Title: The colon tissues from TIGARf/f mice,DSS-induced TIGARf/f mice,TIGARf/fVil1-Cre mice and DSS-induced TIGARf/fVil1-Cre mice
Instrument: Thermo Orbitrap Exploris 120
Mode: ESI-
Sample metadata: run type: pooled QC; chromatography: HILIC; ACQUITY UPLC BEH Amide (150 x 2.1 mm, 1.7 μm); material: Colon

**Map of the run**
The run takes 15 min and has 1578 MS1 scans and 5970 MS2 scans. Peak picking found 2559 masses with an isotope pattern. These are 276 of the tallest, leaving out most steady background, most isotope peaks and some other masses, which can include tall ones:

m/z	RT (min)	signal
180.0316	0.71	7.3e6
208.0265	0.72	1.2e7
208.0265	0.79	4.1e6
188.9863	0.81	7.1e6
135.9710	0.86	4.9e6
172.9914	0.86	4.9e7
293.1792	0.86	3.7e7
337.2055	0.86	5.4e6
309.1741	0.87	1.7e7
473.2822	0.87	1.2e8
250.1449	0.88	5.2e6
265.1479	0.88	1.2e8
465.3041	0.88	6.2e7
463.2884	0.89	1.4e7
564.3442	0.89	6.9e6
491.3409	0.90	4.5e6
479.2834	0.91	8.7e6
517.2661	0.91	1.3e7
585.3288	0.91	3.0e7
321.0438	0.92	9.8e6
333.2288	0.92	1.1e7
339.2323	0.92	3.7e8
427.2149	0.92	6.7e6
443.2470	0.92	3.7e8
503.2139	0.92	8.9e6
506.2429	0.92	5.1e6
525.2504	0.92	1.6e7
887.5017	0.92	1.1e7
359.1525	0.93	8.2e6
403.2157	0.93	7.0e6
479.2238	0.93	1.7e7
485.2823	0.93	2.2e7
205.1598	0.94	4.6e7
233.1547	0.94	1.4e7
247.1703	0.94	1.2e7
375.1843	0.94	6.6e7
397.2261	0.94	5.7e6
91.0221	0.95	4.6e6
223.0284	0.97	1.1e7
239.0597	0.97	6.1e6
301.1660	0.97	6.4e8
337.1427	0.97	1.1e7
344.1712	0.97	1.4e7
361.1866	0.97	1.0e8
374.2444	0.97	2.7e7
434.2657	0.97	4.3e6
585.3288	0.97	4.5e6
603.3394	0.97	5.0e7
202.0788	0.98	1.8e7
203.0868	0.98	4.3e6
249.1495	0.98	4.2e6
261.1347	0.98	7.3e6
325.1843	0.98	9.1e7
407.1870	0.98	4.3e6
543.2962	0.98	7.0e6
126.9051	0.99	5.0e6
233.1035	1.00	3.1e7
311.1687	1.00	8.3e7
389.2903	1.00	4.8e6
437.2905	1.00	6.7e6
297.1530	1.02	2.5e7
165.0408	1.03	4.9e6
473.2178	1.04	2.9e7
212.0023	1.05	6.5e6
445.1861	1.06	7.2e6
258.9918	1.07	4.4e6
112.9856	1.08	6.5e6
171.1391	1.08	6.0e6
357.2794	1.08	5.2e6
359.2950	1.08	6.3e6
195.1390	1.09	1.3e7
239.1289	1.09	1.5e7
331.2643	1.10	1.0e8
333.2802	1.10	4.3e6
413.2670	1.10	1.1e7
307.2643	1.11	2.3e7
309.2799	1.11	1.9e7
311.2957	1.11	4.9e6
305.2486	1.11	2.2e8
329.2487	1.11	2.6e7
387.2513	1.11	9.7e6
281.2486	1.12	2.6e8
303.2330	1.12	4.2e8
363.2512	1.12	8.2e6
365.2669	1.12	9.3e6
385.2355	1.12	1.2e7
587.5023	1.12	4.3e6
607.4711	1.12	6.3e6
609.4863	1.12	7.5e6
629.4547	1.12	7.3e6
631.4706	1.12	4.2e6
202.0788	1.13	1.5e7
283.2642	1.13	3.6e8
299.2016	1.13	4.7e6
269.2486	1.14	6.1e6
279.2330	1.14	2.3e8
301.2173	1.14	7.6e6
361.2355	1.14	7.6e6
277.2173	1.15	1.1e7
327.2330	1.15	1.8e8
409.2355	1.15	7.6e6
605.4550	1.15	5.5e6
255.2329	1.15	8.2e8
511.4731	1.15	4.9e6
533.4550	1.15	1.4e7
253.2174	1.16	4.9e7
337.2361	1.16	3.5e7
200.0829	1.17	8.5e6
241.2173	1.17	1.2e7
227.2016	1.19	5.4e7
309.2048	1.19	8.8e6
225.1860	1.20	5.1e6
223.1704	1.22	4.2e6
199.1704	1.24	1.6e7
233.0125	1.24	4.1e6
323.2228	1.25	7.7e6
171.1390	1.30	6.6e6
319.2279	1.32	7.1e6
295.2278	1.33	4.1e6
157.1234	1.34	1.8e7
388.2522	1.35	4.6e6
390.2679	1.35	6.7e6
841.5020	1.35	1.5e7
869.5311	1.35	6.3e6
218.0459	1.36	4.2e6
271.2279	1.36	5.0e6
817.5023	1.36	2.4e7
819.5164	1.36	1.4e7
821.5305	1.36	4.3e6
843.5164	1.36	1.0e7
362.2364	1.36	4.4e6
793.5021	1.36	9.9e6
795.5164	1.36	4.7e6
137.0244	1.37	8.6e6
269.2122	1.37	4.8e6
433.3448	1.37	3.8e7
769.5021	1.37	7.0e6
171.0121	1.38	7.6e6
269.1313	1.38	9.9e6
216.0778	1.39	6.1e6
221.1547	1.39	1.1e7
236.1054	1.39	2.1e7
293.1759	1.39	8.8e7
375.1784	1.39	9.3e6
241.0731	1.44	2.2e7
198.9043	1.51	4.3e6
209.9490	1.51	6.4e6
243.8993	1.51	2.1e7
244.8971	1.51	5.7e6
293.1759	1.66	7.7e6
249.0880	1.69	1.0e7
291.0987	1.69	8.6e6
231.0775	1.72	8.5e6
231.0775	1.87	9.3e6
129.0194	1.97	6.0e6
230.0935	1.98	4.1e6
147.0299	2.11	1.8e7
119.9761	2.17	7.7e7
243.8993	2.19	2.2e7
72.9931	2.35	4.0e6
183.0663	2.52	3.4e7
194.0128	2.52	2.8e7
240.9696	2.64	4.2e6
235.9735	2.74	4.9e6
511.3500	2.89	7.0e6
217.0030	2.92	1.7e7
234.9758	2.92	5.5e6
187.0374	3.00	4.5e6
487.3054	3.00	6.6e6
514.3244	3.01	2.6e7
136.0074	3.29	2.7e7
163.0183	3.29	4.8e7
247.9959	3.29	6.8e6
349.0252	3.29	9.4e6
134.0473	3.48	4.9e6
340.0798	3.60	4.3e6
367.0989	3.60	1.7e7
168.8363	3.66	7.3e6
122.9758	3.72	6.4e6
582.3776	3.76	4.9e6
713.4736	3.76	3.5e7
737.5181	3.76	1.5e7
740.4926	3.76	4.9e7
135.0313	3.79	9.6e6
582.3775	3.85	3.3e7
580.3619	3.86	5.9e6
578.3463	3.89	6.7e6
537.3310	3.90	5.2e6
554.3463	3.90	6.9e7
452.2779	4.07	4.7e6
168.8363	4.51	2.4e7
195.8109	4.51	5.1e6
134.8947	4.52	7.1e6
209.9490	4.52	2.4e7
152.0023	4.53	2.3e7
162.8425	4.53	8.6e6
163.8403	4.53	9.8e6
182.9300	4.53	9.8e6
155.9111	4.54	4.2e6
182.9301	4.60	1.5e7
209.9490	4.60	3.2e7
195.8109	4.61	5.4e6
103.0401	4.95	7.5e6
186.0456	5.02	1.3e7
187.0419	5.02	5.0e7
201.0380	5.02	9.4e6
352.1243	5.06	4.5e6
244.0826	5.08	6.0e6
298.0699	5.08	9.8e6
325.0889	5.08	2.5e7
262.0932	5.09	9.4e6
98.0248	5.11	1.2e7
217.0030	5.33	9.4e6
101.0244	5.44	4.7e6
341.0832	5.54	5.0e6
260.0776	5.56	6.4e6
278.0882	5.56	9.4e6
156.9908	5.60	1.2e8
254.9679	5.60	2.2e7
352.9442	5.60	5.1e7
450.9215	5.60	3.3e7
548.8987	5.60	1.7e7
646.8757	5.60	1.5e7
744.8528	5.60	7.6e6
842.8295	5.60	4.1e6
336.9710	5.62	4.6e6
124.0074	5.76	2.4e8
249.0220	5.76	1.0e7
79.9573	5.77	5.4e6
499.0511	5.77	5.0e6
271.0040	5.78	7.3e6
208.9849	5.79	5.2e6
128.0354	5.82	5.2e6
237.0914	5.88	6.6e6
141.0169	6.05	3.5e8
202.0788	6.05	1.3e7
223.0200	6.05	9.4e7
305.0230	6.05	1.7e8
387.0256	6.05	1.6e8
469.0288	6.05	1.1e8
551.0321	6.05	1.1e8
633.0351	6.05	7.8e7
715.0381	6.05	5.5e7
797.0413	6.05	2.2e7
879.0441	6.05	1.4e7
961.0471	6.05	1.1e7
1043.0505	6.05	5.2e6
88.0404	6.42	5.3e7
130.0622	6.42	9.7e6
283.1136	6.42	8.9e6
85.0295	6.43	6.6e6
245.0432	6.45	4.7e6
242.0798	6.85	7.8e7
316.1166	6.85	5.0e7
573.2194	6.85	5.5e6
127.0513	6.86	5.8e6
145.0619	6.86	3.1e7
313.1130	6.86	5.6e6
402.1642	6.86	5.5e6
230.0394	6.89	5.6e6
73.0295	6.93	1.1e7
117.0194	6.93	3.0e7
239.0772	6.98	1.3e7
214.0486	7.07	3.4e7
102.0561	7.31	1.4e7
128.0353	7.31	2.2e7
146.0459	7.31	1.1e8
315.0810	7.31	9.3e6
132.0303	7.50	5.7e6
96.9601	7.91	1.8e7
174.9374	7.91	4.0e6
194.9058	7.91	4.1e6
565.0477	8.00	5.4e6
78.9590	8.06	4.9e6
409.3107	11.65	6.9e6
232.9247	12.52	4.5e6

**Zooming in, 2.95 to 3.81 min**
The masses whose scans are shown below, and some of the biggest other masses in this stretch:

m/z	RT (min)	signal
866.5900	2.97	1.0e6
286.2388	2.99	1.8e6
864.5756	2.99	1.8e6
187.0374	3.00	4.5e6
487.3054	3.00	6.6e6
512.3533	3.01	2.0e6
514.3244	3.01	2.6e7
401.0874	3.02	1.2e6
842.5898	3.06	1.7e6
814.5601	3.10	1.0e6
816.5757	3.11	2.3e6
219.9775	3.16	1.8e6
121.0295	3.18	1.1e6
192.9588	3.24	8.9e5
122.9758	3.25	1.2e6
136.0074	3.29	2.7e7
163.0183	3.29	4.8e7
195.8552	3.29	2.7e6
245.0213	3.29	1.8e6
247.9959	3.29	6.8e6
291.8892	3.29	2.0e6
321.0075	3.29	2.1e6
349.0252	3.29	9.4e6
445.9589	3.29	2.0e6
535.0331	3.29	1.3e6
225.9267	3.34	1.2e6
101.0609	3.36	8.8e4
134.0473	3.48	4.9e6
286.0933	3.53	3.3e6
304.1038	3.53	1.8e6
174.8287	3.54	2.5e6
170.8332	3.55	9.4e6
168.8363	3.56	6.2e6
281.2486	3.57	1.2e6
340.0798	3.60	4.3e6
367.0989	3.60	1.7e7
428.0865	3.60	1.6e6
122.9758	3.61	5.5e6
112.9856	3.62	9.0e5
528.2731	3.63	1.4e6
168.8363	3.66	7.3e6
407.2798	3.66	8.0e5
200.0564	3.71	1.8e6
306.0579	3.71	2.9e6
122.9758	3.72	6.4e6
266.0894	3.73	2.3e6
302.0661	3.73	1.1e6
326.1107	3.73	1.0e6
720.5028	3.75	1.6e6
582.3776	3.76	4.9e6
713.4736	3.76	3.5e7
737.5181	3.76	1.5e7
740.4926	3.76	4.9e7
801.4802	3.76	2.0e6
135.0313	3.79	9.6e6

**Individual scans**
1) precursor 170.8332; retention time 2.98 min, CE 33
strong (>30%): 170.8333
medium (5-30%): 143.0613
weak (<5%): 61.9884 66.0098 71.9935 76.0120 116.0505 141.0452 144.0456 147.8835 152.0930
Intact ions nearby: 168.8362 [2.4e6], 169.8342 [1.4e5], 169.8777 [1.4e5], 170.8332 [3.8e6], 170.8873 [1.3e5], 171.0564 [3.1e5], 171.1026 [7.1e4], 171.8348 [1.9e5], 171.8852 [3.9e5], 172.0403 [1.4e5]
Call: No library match. Formula: undetermined.

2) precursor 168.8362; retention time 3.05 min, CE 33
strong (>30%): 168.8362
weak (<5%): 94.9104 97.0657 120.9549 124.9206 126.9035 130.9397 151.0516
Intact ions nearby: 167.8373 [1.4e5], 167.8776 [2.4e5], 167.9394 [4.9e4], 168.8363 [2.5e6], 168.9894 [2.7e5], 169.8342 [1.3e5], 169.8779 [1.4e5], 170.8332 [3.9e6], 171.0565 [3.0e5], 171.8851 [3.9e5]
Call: Likely inorganic or metal-containing ion. Confidence 0.65.

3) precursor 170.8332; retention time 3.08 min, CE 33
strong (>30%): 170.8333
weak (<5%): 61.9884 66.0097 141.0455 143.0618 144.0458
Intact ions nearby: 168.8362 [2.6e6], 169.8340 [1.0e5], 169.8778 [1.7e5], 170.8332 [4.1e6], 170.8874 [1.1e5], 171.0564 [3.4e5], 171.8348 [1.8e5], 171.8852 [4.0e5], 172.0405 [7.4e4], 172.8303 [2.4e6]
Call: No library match. Formula: undetermined.

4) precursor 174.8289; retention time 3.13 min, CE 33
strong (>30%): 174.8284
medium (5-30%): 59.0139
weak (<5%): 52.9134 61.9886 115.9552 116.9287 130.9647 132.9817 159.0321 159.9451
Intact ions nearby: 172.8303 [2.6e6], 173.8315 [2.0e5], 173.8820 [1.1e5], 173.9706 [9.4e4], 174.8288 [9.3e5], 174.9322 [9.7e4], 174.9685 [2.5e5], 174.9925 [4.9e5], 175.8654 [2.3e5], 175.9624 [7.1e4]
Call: Likely inorganic or metal-containing ion. Confidence 0.80. The spectrum may be mixed.

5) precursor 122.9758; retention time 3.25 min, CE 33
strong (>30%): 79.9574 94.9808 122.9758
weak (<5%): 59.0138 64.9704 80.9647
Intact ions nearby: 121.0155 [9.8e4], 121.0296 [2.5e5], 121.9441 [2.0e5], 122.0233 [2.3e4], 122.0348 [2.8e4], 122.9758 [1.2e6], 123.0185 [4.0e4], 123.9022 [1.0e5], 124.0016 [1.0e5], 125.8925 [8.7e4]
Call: Ion C2H3O4S-, likely [M-H]- of C2H4O4S; structure open. Confidence 1.00. Likely class: Organic sulfonic acids and derivatives.
Assigned peaks: m/z 122.9758 precursor; m/z 94.9808 CH3O3S- loss of CO
Chance of each structure for C2H4O4S [M-H]-: Sulfoacetaldehyde, O=CCS(=O)(=O)O: 48%; oxirane-2-sulfonic acid, O=S(=O)(O)C1CO1: 4%; other: 48%

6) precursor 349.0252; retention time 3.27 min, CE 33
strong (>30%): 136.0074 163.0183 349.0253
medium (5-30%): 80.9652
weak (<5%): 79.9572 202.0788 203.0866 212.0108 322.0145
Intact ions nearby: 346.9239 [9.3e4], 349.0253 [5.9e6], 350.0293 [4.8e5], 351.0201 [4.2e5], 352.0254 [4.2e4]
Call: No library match. Ranked ion formulas (unconfirmed): C13H9N4O6S-, score 0.17.

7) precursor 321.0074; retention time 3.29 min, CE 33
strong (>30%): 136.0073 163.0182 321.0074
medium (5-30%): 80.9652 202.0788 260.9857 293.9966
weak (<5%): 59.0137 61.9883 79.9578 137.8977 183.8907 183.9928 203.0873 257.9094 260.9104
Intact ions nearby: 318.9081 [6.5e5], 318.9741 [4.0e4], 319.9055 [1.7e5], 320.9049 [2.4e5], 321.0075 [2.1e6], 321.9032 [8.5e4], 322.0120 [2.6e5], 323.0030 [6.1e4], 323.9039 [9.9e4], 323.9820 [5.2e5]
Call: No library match. Formula: undetermined. Mass differences fit HCN to 293.9966, C2H4O2 to 260.9857.

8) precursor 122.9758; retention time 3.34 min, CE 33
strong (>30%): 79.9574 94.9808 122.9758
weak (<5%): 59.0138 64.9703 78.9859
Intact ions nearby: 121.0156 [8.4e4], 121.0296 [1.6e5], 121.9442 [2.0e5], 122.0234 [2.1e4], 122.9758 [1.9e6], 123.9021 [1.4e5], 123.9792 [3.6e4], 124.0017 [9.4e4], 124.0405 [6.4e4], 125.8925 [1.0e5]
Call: Ion C2H3O4S-, likely [M-H]- of C2H4O4S; structure open. Confidence 1.00. Likely class: Organic sulfonic acids and derivatives.
Assigned peaks: m/z 122.9758 precursor; m/z 94.9808 CH3O3S- loss of CO
Chance of each structure for C2H4O4S [M-H]-: Sulfoacetaldehyde, O=CCS(=O)(=O)O: 48%; oxirane-2-sulfonic acid, O=S(=O)(O)C1CO1: 4%; other: 48%

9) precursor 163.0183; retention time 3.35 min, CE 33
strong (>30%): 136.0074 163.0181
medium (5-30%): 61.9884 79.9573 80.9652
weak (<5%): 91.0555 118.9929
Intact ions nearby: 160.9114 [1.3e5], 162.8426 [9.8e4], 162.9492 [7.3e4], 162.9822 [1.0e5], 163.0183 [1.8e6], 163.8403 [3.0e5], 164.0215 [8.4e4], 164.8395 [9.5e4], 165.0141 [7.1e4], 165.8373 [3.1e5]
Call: The ion is C4H7N2O3S-. Confidence 0.99.
Assigned peaks: m/z 163.0181 precursor; m/z 136.0074 C3H6NO3S- loss of HCN; m/z 80.9652 HO3S- loss of C4H6N2

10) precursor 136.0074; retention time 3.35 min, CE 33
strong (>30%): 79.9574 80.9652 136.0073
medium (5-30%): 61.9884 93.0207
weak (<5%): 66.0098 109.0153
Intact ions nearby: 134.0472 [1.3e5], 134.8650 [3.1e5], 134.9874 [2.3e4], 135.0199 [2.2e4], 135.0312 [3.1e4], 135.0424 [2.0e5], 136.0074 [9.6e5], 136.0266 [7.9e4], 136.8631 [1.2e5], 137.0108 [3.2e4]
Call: Elutes with scan 9, which has this ion among its fragments, so it may be a piece broken off in the ion source. Without that clue: The ion is C3H6NO3S-. Confidence 1.00.
Assigned peaks: m/z 136.0073 precursor; m/z 80.9652 HO3S- loss of C3H5N

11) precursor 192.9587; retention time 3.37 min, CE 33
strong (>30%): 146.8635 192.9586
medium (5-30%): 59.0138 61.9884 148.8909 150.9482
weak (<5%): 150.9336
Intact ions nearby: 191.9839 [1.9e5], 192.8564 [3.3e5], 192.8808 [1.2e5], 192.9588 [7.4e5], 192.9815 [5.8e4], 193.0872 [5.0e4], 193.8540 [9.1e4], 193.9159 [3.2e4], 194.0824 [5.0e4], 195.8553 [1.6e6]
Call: Likely inorganic or metal-containing ion. Confidence 0.80.

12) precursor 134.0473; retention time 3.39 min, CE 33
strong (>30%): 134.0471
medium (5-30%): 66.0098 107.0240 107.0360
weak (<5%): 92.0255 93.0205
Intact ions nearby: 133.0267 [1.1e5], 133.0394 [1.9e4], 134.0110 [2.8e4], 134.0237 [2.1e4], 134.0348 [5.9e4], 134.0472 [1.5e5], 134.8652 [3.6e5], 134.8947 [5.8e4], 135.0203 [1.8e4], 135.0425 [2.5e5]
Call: Ion C5H4N5-, likely [M-H]- of C5H5N5; structure open. Confidence 0.98.
Assigned peaks: m/z 134.0471 precursor; m/z 107.0360 C4H3N4- loss of HCN; m/z 92.0255 C4H2N3- loss of CH2N2
Chance of each structure for C5H5N5 [M-H]-: Adenine, Nc1nc[nH]c2ncnc1-2: 37%; other: 63%

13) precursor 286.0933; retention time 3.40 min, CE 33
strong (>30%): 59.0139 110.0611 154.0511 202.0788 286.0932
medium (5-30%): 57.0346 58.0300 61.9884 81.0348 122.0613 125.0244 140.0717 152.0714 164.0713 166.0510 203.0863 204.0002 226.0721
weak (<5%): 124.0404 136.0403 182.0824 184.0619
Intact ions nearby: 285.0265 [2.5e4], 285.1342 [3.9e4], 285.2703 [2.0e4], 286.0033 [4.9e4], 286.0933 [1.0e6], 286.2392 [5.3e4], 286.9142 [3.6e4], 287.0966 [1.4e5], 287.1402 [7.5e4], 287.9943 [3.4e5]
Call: The ion is C12H16NO7-. Confidence 0.95.
Assigned peaks: m/z 286.0932 precursor; m/z 226.0721 C10H12NO5- loss of C2H4O2; m/z 184.0619 C8H10NO4-; m/z 182.0824 C9H12NO3-; m/z 166.0510 C8H8NO3-; m/z 164.0713 C9H10NO2-; m/z 154.0511 C7H8NO3-; m/z 152.0714 C8H10NO2-; m/z 140.0717 C7H10NO2-; m/z 136.0403 C7H6NO2-; m/z 125.0244 C6H5O3-; m/z 124.0404 C6H6NO2-; m/z 122.0613 C7H8NO-; m/z 110.0611 C6H8NO-; m/z 81.0348 C5H5O-; m/z 59.0139 C2H3O2-; m/z 58.0300 C2H4NO-; m/z 57.0346 C3H5O-

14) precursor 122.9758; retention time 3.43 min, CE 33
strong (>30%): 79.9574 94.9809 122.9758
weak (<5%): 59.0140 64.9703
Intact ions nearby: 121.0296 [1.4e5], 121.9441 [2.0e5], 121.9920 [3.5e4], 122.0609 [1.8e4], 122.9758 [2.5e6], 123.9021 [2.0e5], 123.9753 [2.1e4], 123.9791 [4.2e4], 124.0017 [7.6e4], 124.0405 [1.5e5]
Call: Ion C2H3O4S-, likely [M-H]- of C2H4O4S; structure open. Confidence 1.00. Likely class: Organic sulfonic acids and derivatives.
Assigned peaks: m/z 122.9758 precursor; m/z 94.9809 CH3O3S- loss of CO; m/z 64.9703 HO2S- loss of C2H2O2
Chance of each structure for C2H4O4S [M-H]-: Sulfoacetaldehyde, O=CCS(=O)(=O)O: 48%; oxirane-2-sulfonic acid, O=S(=O)(O)C1CO1: 4%; other: 48%

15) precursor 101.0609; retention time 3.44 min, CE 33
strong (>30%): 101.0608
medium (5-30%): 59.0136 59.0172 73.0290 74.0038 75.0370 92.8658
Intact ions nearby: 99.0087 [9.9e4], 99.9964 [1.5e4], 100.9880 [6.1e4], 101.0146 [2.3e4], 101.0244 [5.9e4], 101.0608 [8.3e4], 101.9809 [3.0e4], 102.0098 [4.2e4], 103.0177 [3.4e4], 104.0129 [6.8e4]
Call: Ion C5H9O2-, likely [M-H]- of C5H10O2; structure open. The spectrum may be mixed.

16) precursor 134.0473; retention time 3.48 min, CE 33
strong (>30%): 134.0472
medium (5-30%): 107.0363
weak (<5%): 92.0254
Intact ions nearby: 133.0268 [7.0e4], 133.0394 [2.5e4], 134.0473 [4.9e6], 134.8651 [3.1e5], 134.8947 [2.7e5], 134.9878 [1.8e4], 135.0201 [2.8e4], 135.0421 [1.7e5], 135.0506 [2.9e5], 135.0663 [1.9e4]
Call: [M-H]- of C5H5N5; probably Adenine, Nc1nc[nH]c2ncnc1-2 or a near isomer. Confidence 0.70.
Assigned peaks: m/z 134.0472 precursor; m/z 107.0363 C4H3N4- loss of HCN; m/z 92.0254 C4H2N3- loss of CH2N2
Chance of each structure for C5H5N5 [M-H]-: Adenine, Nc1nc[nH]c2ncnc1-2: 39%; 1,6-dihydroimidazo[4,5-e][1,2,4]triazepine, C1=NNC=Nc2nc[nH]c21: 7%; 2-Aminopurine, Nc1ncc2[nH]cnc2n1: 4%; 3H-imidazo[4,5-b]pyrazin-5-amine, Nc1cnc2nc[nH]c2n1: 3%; other: 47%

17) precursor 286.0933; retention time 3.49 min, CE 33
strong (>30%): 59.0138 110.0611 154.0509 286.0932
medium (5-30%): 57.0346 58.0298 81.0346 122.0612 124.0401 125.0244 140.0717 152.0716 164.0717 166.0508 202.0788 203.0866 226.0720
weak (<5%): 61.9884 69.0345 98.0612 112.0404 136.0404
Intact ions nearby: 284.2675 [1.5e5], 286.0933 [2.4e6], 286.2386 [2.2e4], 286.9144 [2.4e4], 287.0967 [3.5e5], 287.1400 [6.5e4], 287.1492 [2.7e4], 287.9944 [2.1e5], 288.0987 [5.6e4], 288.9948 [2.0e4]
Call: The ion is C12H16NO7-. Confidence 0.95.
Assigned peaks: m/z 286.0932 precursor; m/z 226.0720 C10H12NO5- loss of C2H4O2; m/z 166.0508 C8H8NO3-; m/z 164.0717 C9H10NO2-; m/z 154.0509 C7H8NO3-; m/z 152.0716 C8H10NO2-; m/z 140.0717 C7H10NO2-; m/z 125.0244 C6H5O3-; m/z 124.0401 C6H6NO2-; m/z 122.0612 C7H8NO-; m/z 110.0611 C6H8NO-; m/z 81.0346 C5H5O-; m/z 59.0138 C2H3O2-; m/z 58.0298 C2H4NO-; m/z 57.0346 C3H5O-

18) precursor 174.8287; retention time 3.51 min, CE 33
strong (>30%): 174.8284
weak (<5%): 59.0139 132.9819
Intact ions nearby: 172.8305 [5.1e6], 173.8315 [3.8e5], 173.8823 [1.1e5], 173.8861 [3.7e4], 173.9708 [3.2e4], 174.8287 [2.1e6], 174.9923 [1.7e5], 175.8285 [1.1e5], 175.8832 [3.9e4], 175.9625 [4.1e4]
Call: Likely inorganic or metal-containing ion. This scan alone may not settle the call. Confidence 0.78.

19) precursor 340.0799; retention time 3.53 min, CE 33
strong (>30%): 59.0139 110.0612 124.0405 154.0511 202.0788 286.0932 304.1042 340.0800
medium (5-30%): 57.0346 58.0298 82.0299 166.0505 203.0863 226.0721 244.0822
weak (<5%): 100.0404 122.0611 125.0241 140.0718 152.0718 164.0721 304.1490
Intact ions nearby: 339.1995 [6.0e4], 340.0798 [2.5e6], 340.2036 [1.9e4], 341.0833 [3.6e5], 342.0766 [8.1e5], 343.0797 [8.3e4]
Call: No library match. Formula: undetermined. Mass differences fit HCl to 304.1042. Small ions: 166.0505 C8H8NO3-, 154.0511 C7H8NO3-, 152.0718 C8H10NO2-, 124.0405 C6H6NO2-, 122.0611 C7H8NO-, 110.0612 C6H8NO-, 82.0299 C4H4NO-, 59.0139 C2H3O2-, 58.0298 C2H4NO-, 57.0346 C3H5O-.

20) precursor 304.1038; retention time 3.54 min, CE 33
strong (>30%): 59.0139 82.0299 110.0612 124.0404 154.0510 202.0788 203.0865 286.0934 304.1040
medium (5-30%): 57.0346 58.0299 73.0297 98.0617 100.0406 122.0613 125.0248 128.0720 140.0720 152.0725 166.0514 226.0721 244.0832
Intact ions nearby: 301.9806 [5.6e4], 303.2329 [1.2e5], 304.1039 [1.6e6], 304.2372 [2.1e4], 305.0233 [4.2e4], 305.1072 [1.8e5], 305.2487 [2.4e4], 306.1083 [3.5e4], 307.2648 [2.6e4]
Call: The ion is C12H18NO8-. This ion alone may not settle the call. Confidence 0.93.
Assigned peaks: m/z 304.1040 precursor; m/z 286.0934 C12H16NO7- loss of H2O; m/z 244.0832 C10H14NO6- loss of C2H4O2; m/z 226.0721 C10H12NO5- loss of C2H6O3; m/z 166.0514 C8H8NO3-; m/z 154.0510 C7H8NO3-; m/z 152.0725 C8H10NO2-; m/z 140.0720 C7H10NO2-; m/z 128.0720 C6H10NO2-; m/z 125.0248 C6H5O3-; m/z 124.0404 C6H6NO2-; m/z 122.0613 C7H8NO-; m/z 110.0612 C6H8NO-; m/z 100.0406 C4H6NO2-; m/z 98.0617 C5H8NO-; m/z 82.0299 C4H4NO-; m/z 73.0297 C3H5O2-; m/z 59.0139 C2H3O2-; m/z 58.0299 C2H4NO-; m/z 57.0346 C3H5O-

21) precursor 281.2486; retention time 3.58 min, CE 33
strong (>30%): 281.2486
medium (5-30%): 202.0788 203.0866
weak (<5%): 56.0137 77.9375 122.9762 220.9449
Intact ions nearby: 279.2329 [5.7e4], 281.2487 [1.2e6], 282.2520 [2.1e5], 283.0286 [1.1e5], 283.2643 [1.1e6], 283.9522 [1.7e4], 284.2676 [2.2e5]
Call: Ion C18H33O2-, likely [M-H]- of C18H34O2; structure open.

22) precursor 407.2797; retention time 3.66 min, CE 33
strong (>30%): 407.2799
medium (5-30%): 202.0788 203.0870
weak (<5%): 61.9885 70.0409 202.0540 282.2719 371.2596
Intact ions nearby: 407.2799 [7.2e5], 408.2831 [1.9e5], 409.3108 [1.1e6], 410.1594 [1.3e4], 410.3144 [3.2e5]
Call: The ion is C24H39O5-.

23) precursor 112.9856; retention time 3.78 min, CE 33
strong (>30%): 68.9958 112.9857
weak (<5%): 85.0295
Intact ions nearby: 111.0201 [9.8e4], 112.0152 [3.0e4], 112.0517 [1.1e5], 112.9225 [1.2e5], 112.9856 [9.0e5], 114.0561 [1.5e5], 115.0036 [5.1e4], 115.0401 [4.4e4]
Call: [M-H]- of C2HF3O2; best candidate, uncertain: Trifluoroacetic acid, O=C(O)C(F)(F)F. Confidence 0.54. Likely class: Carboxylic acids and derivatives.
Assigned peaks: m/z 112.9857 precursor; m/z 68.9958 CF3- loss of CO2
Chance of each structure for C2HF3O2 [M-H]-: Trifluoroacetic acid, O=C(O)C(F)(F)F: 54%; other: 46%

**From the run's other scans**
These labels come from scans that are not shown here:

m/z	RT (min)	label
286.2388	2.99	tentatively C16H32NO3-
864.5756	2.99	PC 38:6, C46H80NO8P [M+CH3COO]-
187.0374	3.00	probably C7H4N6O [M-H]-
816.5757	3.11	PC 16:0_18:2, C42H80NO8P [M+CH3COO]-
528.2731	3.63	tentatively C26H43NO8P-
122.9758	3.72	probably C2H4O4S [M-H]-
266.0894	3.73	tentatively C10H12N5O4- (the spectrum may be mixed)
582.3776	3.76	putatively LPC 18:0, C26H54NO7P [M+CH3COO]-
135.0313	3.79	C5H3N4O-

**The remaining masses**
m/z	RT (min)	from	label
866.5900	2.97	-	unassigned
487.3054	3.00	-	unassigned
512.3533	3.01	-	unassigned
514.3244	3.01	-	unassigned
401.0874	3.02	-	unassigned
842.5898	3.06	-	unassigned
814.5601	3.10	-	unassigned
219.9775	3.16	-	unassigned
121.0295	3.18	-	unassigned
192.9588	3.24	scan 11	probably an inorganic or metal-containing ion
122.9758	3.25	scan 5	probably C2H4O4S [M-H]-
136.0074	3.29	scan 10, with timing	C3H6NO3S-, probably an in-source fragment of the molecule that gives 163.0183 (C4H8N2O3S)
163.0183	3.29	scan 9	C4H7N2O3S-, which with 245.0213, 349.0252 and 136.0074 fits [M-H]- of C4H8N2O3S
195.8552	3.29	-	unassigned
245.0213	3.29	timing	probably [M-H+CH3COONa]- of the molecule that gives 163.0183 (C4H8N2O3S)
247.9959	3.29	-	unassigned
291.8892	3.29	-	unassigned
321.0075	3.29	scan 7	unassigned
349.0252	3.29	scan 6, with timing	probably [2M+Na-2H]- of the molecule that gives 163.0183 (C4H8N2O3S)
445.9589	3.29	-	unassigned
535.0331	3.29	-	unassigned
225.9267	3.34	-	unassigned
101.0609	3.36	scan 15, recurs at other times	probably C5H10O2 [M-H]- (the spectrum may be mixed) (perhaps background, or a peak's tail)
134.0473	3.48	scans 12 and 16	likely Adenine or an isomer, C5H5N5 [M-H]-
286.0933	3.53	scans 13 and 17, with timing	C12H16NO7-, probably an in-source fragment of the molecule that gives 304.1038 (C12H18NO8-)
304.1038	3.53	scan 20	probably C12H18NO8-
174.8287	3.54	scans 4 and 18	probably an inorganic or metal-containing ion
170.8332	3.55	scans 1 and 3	unassigned
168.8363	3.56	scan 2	probably an inorganic or metal-containing ion
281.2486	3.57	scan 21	probably C18H34O2 [M-H]-
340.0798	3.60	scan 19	unassigned
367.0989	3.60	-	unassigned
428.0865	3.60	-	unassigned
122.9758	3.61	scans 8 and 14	probably C2H4O4S [M-H]-
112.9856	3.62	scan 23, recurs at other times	tentatively Trifluoroacetic acid, C2HF3O2 [M-H]-, usually a lab contaminant (perhaps background, or a peak's tail)
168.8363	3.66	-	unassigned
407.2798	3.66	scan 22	probably C24H39O5-
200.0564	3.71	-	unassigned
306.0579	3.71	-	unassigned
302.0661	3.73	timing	probably [M+Cl]- of the molecule that gives 266.0894 (tentatively C10H13N5O4)
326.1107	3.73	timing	probably [M+CH3COO]- of the molecule that gives 266.0894 (tentatively C10H13N5O4)
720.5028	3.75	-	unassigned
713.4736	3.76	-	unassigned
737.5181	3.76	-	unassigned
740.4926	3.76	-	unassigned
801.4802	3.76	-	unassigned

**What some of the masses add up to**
- At 3.29 min, 4 masses probably come from one molecule, C4H8N2O3S: 163.0183 [M-H]-, 245.0213 [M-H+CH3COONa]-, 349.0252 [2M+Na-2H]- and 136.0074 fragment.
- At 3.73 min, 3 masses probably come from one molecule, C10H13N5O4: 266.0894 [M-H]-, 326.1107 [M+CH3COO]- and 302.0661 [M+Cl]-.